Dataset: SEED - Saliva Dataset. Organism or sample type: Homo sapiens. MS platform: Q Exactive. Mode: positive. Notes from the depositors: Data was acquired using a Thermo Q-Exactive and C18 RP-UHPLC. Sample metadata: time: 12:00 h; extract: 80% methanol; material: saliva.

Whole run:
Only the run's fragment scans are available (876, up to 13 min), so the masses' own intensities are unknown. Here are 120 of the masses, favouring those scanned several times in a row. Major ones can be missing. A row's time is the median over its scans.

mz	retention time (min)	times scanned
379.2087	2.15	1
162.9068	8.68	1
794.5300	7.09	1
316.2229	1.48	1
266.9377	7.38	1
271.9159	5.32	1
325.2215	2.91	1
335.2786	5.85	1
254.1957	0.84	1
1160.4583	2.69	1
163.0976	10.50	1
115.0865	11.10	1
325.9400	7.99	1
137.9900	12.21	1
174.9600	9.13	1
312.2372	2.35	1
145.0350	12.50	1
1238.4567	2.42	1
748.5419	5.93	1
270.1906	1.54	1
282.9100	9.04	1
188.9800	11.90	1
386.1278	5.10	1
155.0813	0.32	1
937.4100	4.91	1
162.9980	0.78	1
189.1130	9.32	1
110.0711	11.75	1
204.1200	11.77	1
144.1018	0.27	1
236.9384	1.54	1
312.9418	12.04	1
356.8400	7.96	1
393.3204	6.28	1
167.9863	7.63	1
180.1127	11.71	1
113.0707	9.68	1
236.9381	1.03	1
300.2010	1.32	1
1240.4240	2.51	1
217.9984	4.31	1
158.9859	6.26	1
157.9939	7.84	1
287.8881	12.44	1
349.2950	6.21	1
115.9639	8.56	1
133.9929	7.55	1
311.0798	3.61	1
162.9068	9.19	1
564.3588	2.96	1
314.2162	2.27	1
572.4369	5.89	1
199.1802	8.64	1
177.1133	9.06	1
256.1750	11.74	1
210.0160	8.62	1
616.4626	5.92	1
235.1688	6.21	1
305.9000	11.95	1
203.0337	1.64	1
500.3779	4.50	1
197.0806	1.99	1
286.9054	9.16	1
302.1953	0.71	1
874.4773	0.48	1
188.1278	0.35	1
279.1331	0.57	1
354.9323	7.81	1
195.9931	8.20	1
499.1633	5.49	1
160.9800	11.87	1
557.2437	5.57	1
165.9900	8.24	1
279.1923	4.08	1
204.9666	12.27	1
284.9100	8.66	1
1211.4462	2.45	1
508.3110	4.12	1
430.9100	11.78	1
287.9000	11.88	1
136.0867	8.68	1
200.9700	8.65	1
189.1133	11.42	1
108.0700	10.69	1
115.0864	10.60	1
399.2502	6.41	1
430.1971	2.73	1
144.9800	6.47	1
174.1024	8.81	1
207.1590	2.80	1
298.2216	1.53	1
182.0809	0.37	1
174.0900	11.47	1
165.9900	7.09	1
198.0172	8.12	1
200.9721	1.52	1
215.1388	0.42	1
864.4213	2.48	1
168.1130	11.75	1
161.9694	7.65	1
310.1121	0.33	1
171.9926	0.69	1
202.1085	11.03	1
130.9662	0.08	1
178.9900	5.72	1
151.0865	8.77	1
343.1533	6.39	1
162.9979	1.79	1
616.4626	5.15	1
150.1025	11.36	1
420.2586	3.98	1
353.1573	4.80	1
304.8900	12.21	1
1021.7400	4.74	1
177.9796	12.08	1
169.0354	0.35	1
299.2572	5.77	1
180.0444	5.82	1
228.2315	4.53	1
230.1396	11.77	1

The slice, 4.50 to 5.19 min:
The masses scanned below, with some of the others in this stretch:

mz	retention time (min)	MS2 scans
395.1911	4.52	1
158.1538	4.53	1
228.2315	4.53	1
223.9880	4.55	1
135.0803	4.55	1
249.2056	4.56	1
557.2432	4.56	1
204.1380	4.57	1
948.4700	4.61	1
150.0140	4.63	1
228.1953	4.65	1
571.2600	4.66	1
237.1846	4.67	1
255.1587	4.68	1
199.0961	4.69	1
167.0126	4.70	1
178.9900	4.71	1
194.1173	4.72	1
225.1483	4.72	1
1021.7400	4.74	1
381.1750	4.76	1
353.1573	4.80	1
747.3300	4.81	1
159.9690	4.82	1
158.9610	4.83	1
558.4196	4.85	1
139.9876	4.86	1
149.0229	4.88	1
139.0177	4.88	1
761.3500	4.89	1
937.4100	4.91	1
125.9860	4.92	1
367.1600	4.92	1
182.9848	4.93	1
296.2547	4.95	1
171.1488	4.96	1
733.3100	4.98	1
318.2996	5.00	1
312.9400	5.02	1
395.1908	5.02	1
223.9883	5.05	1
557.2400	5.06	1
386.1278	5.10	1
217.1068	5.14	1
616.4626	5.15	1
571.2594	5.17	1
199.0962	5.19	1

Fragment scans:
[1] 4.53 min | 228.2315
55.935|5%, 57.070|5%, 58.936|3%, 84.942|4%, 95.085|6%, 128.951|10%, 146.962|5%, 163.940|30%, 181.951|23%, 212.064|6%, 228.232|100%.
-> Reads as inorganic or metal-containing ion.

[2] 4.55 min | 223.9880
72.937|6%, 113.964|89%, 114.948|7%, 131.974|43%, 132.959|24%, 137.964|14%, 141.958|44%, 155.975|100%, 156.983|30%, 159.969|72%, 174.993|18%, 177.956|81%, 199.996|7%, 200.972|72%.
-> Reads as inorganic or metal-containing ion.

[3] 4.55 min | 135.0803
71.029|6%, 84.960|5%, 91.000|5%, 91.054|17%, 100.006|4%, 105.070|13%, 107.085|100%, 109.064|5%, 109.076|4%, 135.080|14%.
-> Ion C9H11O+, likely [M+H]+ of C9H10O; structure open. Class: Benzene and substituted derivatives.
Peak assignments: m/z 91.054 C7H7+ (loss of C2H4O) | m/z 105.070 C8H9+ (loss of CH2O) | m/z 107.085 C8H11+ (loss of CO) | m/z 109.064 C7H9O+ (loss of C2H2) | m/z 135.080 C9H11O+ (precursor)
Possible structures for C9H10O [M+H]+ (probability): 3,4-Dimethylbenzaldehyde, Cc1ccc(C=O)cc1C (0.15) | 2,4-Dimethylbenzaldehyde, Cc1ccc(C=O)c(C)c1 (0.07) | 3,5-Dimethylbenzaldehyde, Cc1cc(C)cc(C=O)c1 (0.04) | none of these (0.74)

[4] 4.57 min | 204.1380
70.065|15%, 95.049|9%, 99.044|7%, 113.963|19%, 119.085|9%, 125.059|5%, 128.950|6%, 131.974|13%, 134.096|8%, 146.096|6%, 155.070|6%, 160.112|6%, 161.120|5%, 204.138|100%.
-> Ion formula probably C13H18NO+.

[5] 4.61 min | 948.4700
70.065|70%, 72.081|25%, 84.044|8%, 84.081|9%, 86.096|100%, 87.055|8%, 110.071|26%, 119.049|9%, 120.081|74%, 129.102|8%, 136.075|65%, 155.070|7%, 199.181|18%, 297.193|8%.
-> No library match. No confident formula. Fragments with one fitting formula: 155.070 C8H11O3+, 136.075 C8H10NO+, 129.102 C6H13N2O+, 120.081 C8H10N+, 110.071 C5H8N3+, 87.055 C3H7N2O+, 86.096 C5H12N+, 84.081 C5H10N+, 84.044 C4H6NO+, 72.081 C4H10N+, 70.065 C4H8N+. Commonly read as 136.075 (tyrosine immonium), 120.081 (phenylalanine immonium), 110.071 (histidine immonium), though other structures fit.

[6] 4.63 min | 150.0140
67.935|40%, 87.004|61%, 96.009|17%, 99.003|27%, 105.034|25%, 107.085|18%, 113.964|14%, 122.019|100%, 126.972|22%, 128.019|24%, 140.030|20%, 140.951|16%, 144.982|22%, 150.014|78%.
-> Likely magnesium adduct ion: MgC4H7O3Na+.

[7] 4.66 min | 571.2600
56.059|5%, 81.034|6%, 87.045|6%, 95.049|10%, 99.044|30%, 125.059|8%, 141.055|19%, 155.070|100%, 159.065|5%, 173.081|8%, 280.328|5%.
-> Ion formula probably C24H43O15+.
Peak assignments: m/z 81.034 C5H5O+ | m/z 87.045 C4H7O2+ | m/z 95.049 C6H7O+ | m/z 99.044 C5H7O2+ | m/z 125.059 C7H9O2+ | m/z 141.055 C7H9O3+ | m/z 155.070 C8H11O3+ | m/z 159.065 C7H11O4+ | m/z 173.081 C8H13O4+

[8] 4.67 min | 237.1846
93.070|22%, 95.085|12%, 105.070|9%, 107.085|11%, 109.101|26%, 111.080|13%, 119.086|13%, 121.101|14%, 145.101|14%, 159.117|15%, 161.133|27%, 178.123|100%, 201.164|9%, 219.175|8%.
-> Composition C15H25O2+; not identified further.
Peak assignments: m/z 93.070 C7H9+ | m/z 95.085 C7H11+ | m/z 105.070 C8H9+ | m/z 107.085 C8H11+ | m/z 109.101 C8H13+ | m/z 111.080 C7H11O+ | m/z 119.086 C9H11+ | m/z 121.101 C9H13+ | m/z 159.117 C12H15+ | m/z 161.133 C12H17+ (loss of C3H8O2) | m/z 201.164 C15H21+ (loss of 2 H2O) | m/z 219.175 C15H23O+ (loss of H2O)

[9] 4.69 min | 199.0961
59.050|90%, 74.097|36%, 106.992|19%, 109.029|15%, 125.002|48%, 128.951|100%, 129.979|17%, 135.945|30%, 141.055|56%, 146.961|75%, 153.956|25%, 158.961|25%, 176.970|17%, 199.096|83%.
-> Composition C10H15O4+; not identified further. This scan alone may not settle the call. Much of the strong signal is not assigned to this ion.

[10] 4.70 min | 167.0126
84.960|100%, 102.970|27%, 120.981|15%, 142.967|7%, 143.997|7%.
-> Reads as inorganic or metal-containing ion.

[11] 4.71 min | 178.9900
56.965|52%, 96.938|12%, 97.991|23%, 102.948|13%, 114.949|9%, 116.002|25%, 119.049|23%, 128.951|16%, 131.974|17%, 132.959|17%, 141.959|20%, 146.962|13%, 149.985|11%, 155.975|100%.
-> Reads as inorganic or metal-containing ion.

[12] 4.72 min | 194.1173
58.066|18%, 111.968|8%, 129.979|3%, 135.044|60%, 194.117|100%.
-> Tentatively (4-carboxyphenyl)methyl-trimethylazanium, C[N+](C)(C)Cc1ccc(C(=O)O)cc1 (C11H16NO2, [M]+).
Peak assignments: m/z 58.066 C3H8N+ | m/z 135.044 C8H7O2+ (loss of C3H9N) | m/z 194.117 C11H16NO2+ (precursor)
Possible structures for C11H16NO2 [M]+ (probability): (4-carboxyphenyl)methyl-trimethylazanium, C[N+](C)(C)Cc1ccc(C(=O)O)cc1 (0.57) | (3-carboxyphenyl)methyl-trimethylazanium, C[N+](C)(C)Cc1cccc(C(=O)O)c1 (0.06) | none of these (0.37)

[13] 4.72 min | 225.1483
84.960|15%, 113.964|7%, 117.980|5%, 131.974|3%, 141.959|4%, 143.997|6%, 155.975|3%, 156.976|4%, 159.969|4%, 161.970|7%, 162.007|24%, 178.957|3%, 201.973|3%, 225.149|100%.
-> Composition C13H21O3+; not identified further. This scan alone may not settle the call.

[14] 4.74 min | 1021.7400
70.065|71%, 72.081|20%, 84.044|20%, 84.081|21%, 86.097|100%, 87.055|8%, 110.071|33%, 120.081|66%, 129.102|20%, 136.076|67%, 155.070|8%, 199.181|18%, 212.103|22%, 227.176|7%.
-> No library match. No confident formula. Fragments with one fitting formula: 136.076 C8H10NO+, 129.102 C6H13N2O+, 120.081 C8H10N+, 110.071 C5H8N3+, 87.055 C3H7N2O+, 86.097 C5H12N+, 84.081 C5H10N+, 84.044 C4H6NO+, 72.081 C4H10N+, 70.065 C4H8N+. Commonly read as 136.076 (tyrosine immonium), 120.081 (phenylalanine immonium), 110.071 (histidine immonium), though other structures fit.

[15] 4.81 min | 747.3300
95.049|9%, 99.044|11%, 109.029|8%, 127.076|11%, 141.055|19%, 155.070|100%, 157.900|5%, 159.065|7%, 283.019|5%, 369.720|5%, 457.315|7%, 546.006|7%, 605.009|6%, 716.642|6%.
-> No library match. No confident formula. Fragments with one fitting formula: 155.070 C8H11O3+, 141.055 C7H9O3+, 127.076 C7H11O2+, 109.029 C6H5O2+, 99.044 C5H7O2+, 95.049 C6H7O+.

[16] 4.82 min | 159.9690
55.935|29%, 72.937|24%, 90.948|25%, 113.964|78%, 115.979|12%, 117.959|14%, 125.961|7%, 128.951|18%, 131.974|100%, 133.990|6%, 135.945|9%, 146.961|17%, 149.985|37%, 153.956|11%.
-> Reads as inorganic or metal-containing ion.

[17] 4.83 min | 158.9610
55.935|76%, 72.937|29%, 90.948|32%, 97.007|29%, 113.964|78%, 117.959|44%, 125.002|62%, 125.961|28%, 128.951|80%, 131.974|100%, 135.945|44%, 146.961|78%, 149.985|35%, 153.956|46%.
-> Reads as inorganic or metal-containing ion.

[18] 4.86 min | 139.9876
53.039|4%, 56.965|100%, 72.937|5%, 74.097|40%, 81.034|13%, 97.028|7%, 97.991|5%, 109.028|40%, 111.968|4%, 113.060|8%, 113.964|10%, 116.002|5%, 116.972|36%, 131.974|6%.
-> Reads as inorganic or metal-containing ion. This scan alone may not settle the call.

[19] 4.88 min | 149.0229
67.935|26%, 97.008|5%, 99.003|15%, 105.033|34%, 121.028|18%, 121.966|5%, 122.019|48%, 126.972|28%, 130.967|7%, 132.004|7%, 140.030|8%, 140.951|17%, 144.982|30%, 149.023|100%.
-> Ion formula probably C8H5O3+. This scan alone may not settle the call.

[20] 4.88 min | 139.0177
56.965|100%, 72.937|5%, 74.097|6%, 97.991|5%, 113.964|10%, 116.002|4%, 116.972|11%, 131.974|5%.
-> Reads as inorganic or metal-containing ion.

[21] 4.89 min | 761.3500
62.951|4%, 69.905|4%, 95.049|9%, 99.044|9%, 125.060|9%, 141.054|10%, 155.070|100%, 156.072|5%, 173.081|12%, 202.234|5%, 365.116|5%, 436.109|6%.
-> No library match. No confident formula. Fragments with one fitting formula: 155.070 C8H11O3+, 141.054 C7H9O3+, 125.060 C7H9O2+, 99.044 C5H7O2+, 95.049 C6H7O+.

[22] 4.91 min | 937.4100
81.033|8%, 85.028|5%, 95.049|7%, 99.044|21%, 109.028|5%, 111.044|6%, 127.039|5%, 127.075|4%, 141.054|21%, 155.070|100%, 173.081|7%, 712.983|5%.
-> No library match. No confident formula. Fragments with one fitting formula: 173.081 C8H13O4+, 155.070 C8H11O3+, 141.054 C7H9O3+, 111.044 C6H7O2+, 109.028 C6H5O2+, 99.044 C5H7O2+, 95.049 C6H7O+, 81.033 C5H5O+.

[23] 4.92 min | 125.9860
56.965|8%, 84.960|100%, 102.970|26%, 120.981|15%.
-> Likely calcium adduct ion: CaC3H4NO2+.

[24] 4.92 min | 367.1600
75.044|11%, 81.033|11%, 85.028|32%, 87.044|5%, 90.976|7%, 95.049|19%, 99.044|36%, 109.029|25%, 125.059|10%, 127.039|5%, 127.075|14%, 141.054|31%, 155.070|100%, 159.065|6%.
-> Ion formula probably C15H27O10+.
Peak assignments: m/z 75.044 C3H7O2+ | m/z 81.033 C5H5O+ | m/z 85.028 C4H5O2+ | m/z 87.044 C4H7O2+ | m/z 95.049 C6H7O+ | m/z 99.044 C5H7O2+ | m/z 109.029 C6H5O2+ | m/z 125.059 C7H9O2+ | m/z 127.039 C6H7O3+ | m/z 127.075 C7H11O2+ | m/z 141.054 C7H9O3+ | m/z 155.070 C8H11O3+ | m/z 159.065 C7H11O4+

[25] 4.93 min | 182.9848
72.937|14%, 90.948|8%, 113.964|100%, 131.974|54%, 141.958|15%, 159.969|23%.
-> Reads as inorganic or metal-containing ion.

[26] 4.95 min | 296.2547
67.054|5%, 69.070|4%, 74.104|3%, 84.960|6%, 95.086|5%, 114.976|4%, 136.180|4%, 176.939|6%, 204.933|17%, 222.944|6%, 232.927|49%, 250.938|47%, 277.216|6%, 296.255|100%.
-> Reads as inorganic or metal-containing ion.

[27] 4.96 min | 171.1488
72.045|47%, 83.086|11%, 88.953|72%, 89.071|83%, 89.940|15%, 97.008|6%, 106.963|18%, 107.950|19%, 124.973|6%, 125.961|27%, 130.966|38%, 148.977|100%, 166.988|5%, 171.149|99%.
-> Composition C9H19N2O+; not identified further. Much of the strong signal is not assigned to this ion.

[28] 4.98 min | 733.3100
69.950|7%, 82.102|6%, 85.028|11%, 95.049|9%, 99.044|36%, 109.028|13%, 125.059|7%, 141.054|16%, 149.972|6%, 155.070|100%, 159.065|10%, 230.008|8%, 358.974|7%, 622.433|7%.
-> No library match. No confident formula. Fragments with one fitting formula: 159.065 C7H11O4+, 155.070 C8H11O3+, 141.054 C7H9O3+, 109.028 C6H5O2+, 99.044 C5H7O2+, 95.049 C6H7O+, 85.028 C4H5O2+.

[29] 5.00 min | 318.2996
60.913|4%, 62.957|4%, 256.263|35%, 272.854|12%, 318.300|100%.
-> Ion C18H40NO3+, likely [M+H]+ of C18H39NO3; structure open.
Peak assignments: m/z 256.263 C16H34NO+ (loss of C2H6O2) | m/z 318.300 C18H40NO3+ (precursor)

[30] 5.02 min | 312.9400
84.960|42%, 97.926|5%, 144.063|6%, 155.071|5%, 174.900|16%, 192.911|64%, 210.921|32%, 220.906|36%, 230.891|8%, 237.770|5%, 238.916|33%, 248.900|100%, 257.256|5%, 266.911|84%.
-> Reads as inorganic or metal-containing ion.

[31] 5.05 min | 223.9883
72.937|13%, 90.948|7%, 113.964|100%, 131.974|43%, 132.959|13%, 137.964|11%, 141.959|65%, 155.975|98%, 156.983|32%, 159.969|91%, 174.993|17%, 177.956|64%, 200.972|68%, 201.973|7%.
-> Reads as inorganic or metal-containing ion.

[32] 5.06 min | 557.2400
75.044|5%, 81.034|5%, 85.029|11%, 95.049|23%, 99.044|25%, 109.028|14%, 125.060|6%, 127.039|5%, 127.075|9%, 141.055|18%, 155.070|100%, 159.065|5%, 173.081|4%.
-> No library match. Formula candidates: C27H41O10S+, score 0.38. Fragments with one fitting formula: 155.070 C8H11O3+, 141.055 C7H9O3+, 127.075 C7H11O2+, 125.060 C7H9O2+, 109.028 C6H5O2+, 99.044 C5H7O2+, 95.049 C6H7O+, 85.029 C4H5O2+.

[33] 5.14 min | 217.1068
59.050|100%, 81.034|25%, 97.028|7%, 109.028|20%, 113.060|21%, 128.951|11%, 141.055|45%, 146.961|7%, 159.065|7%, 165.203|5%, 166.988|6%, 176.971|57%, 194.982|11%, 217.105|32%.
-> Ion formula probably C10H17O5+.
Peak assignments: m/z 59.050 C3H7O+ | m/z 81.034 C5H5O+ | m/z 97.028 C5H5O2+ | m/z 109.028 C6H5O2+ | m/z 113.060 C6H9O2+ | m/z 141.055 C7H9O3+ (loss of C3H8O2) | m/z 159.065 C7H11O4+ (loss of C3H6O) | m/z 217.105 C10H17O5+ (precursor)
Possible structures for C10H16O5 [M+H]+ (probability): COC1OC2(CC2O)C2OC(C)(C)OC12 (0.25) | COC1C(C2CO2)OC2OC(C)(C)OC21 (0.06) | none of these (0.69)

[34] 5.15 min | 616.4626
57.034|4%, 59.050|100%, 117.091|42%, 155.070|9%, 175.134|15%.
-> Likely PPG (10), CC(O)COC(C)COC(C)COC(C)COC(C)COC(C)COC(C)COC(C)COC(C)COC(C)CO (C30H62O11, [M+NH4]+). Class: Organooxygen compounds.
Peak assignments: m/z 57.034 C3H5O+ | m/z 59.050 C3H7O+ | m/z 117.091 C6H13O2+ | m/z 155.070 C8H11O3+ | m/z 175.134 C9H19O3+
Possible structures for C30H62O11 [M+NH4]+ (probability): PPG (10), CC(O)COC(C)COC(C)COC(C)COC(C)COC(C)COC(C)COC(C)COC(C)COC(C)CO (0.81) | CC(O)COC(C)COC(C)COC(C)COC(C)COCC(C)OCC(C)OCC(C)OCC(C)OCC(C)O (0.06) | none of these (0.13)

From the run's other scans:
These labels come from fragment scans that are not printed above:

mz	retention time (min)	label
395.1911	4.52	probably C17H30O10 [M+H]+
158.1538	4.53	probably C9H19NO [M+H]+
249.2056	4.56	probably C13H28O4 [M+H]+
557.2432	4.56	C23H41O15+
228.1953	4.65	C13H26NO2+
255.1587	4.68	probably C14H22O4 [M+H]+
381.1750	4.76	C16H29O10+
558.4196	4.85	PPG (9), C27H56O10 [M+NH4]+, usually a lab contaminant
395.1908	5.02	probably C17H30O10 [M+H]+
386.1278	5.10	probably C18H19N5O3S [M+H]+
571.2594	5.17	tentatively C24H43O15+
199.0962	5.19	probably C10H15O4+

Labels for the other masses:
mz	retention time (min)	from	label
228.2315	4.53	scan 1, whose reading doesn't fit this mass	unknown
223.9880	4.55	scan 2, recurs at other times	probably an inorganic or metal-containing ion (perhaps background, or a peak's tail)
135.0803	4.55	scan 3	probably C9H10O [M+H]+
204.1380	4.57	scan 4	tentatively C13H18NO+
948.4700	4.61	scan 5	unknown
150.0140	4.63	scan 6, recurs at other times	probably a magnesium adduct ion (perhaps background, or a peak's tail)
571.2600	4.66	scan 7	tentatively C24H43O15+
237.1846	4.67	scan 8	C15H25O2+
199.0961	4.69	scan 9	probably C10H15O4+ (the spectrum may be mixed)
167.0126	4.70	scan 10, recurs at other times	probably an inorganic or metal-containing ion (perhaps background, or a peak's tail)
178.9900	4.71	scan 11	probably an inorganic or metal-containing ion
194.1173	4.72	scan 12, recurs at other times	tentatively (4-carboxyphenyl)methyl-trimethylazanium, C11H16NO2 [M]+, usually a lab contaminant (perhaps background, or a peak's tail)
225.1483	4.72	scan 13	probably C13H21O3+
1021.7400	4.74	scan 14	unknown
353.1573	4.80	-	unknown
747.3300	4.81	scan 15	unknown
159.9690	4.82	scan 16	probably an inorganic or metal-containing ion
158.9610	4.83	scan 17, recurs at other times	probably an inorganic or metal-containing ion (perhaps background, or a peak's tail)
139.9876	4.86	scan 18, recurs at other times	probably an inorganic or metal-containing ion (perhaps background, or a peak's tail)
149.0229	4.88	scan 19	tentatively C8H5O3+
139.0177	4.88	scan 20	probably an inorganic or metal-containing ion
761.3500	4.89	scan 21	unknown
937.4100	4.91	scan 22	unknown
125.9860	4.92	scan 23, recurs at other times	probably a calcium adduct ion (perhaps background, or a peak's tail)
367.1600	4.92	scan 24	tentatively C15H27O10+
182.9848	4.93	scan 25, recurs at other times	probably an inorganic or metal-containing ion (perhaps background, or a peak's tail)
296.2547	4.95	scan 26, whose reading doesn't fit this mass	unknown
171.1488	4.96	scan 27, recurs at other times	probably C9H19N2O+ (the spectrum may be mixed) (perhaps background, or a peak's tail)
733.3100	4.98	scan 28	unknown
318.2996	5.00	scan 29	probably C18H39NO3 [M+H]+
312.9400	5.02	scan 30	probably an inorganic or metal-containing ion
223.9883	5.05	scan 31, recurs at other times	probably an inorganic or metal-containing ion (perhaps background, or a peak's tail)
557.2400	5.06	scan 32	unknown
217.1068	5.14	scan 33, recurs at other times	tentatively C10H17O5+ (perhaps background, or a peak's tail)
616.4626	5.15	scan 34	likely PPG (10), C30H62O11 [M+NH4]+, usually a lab contaminant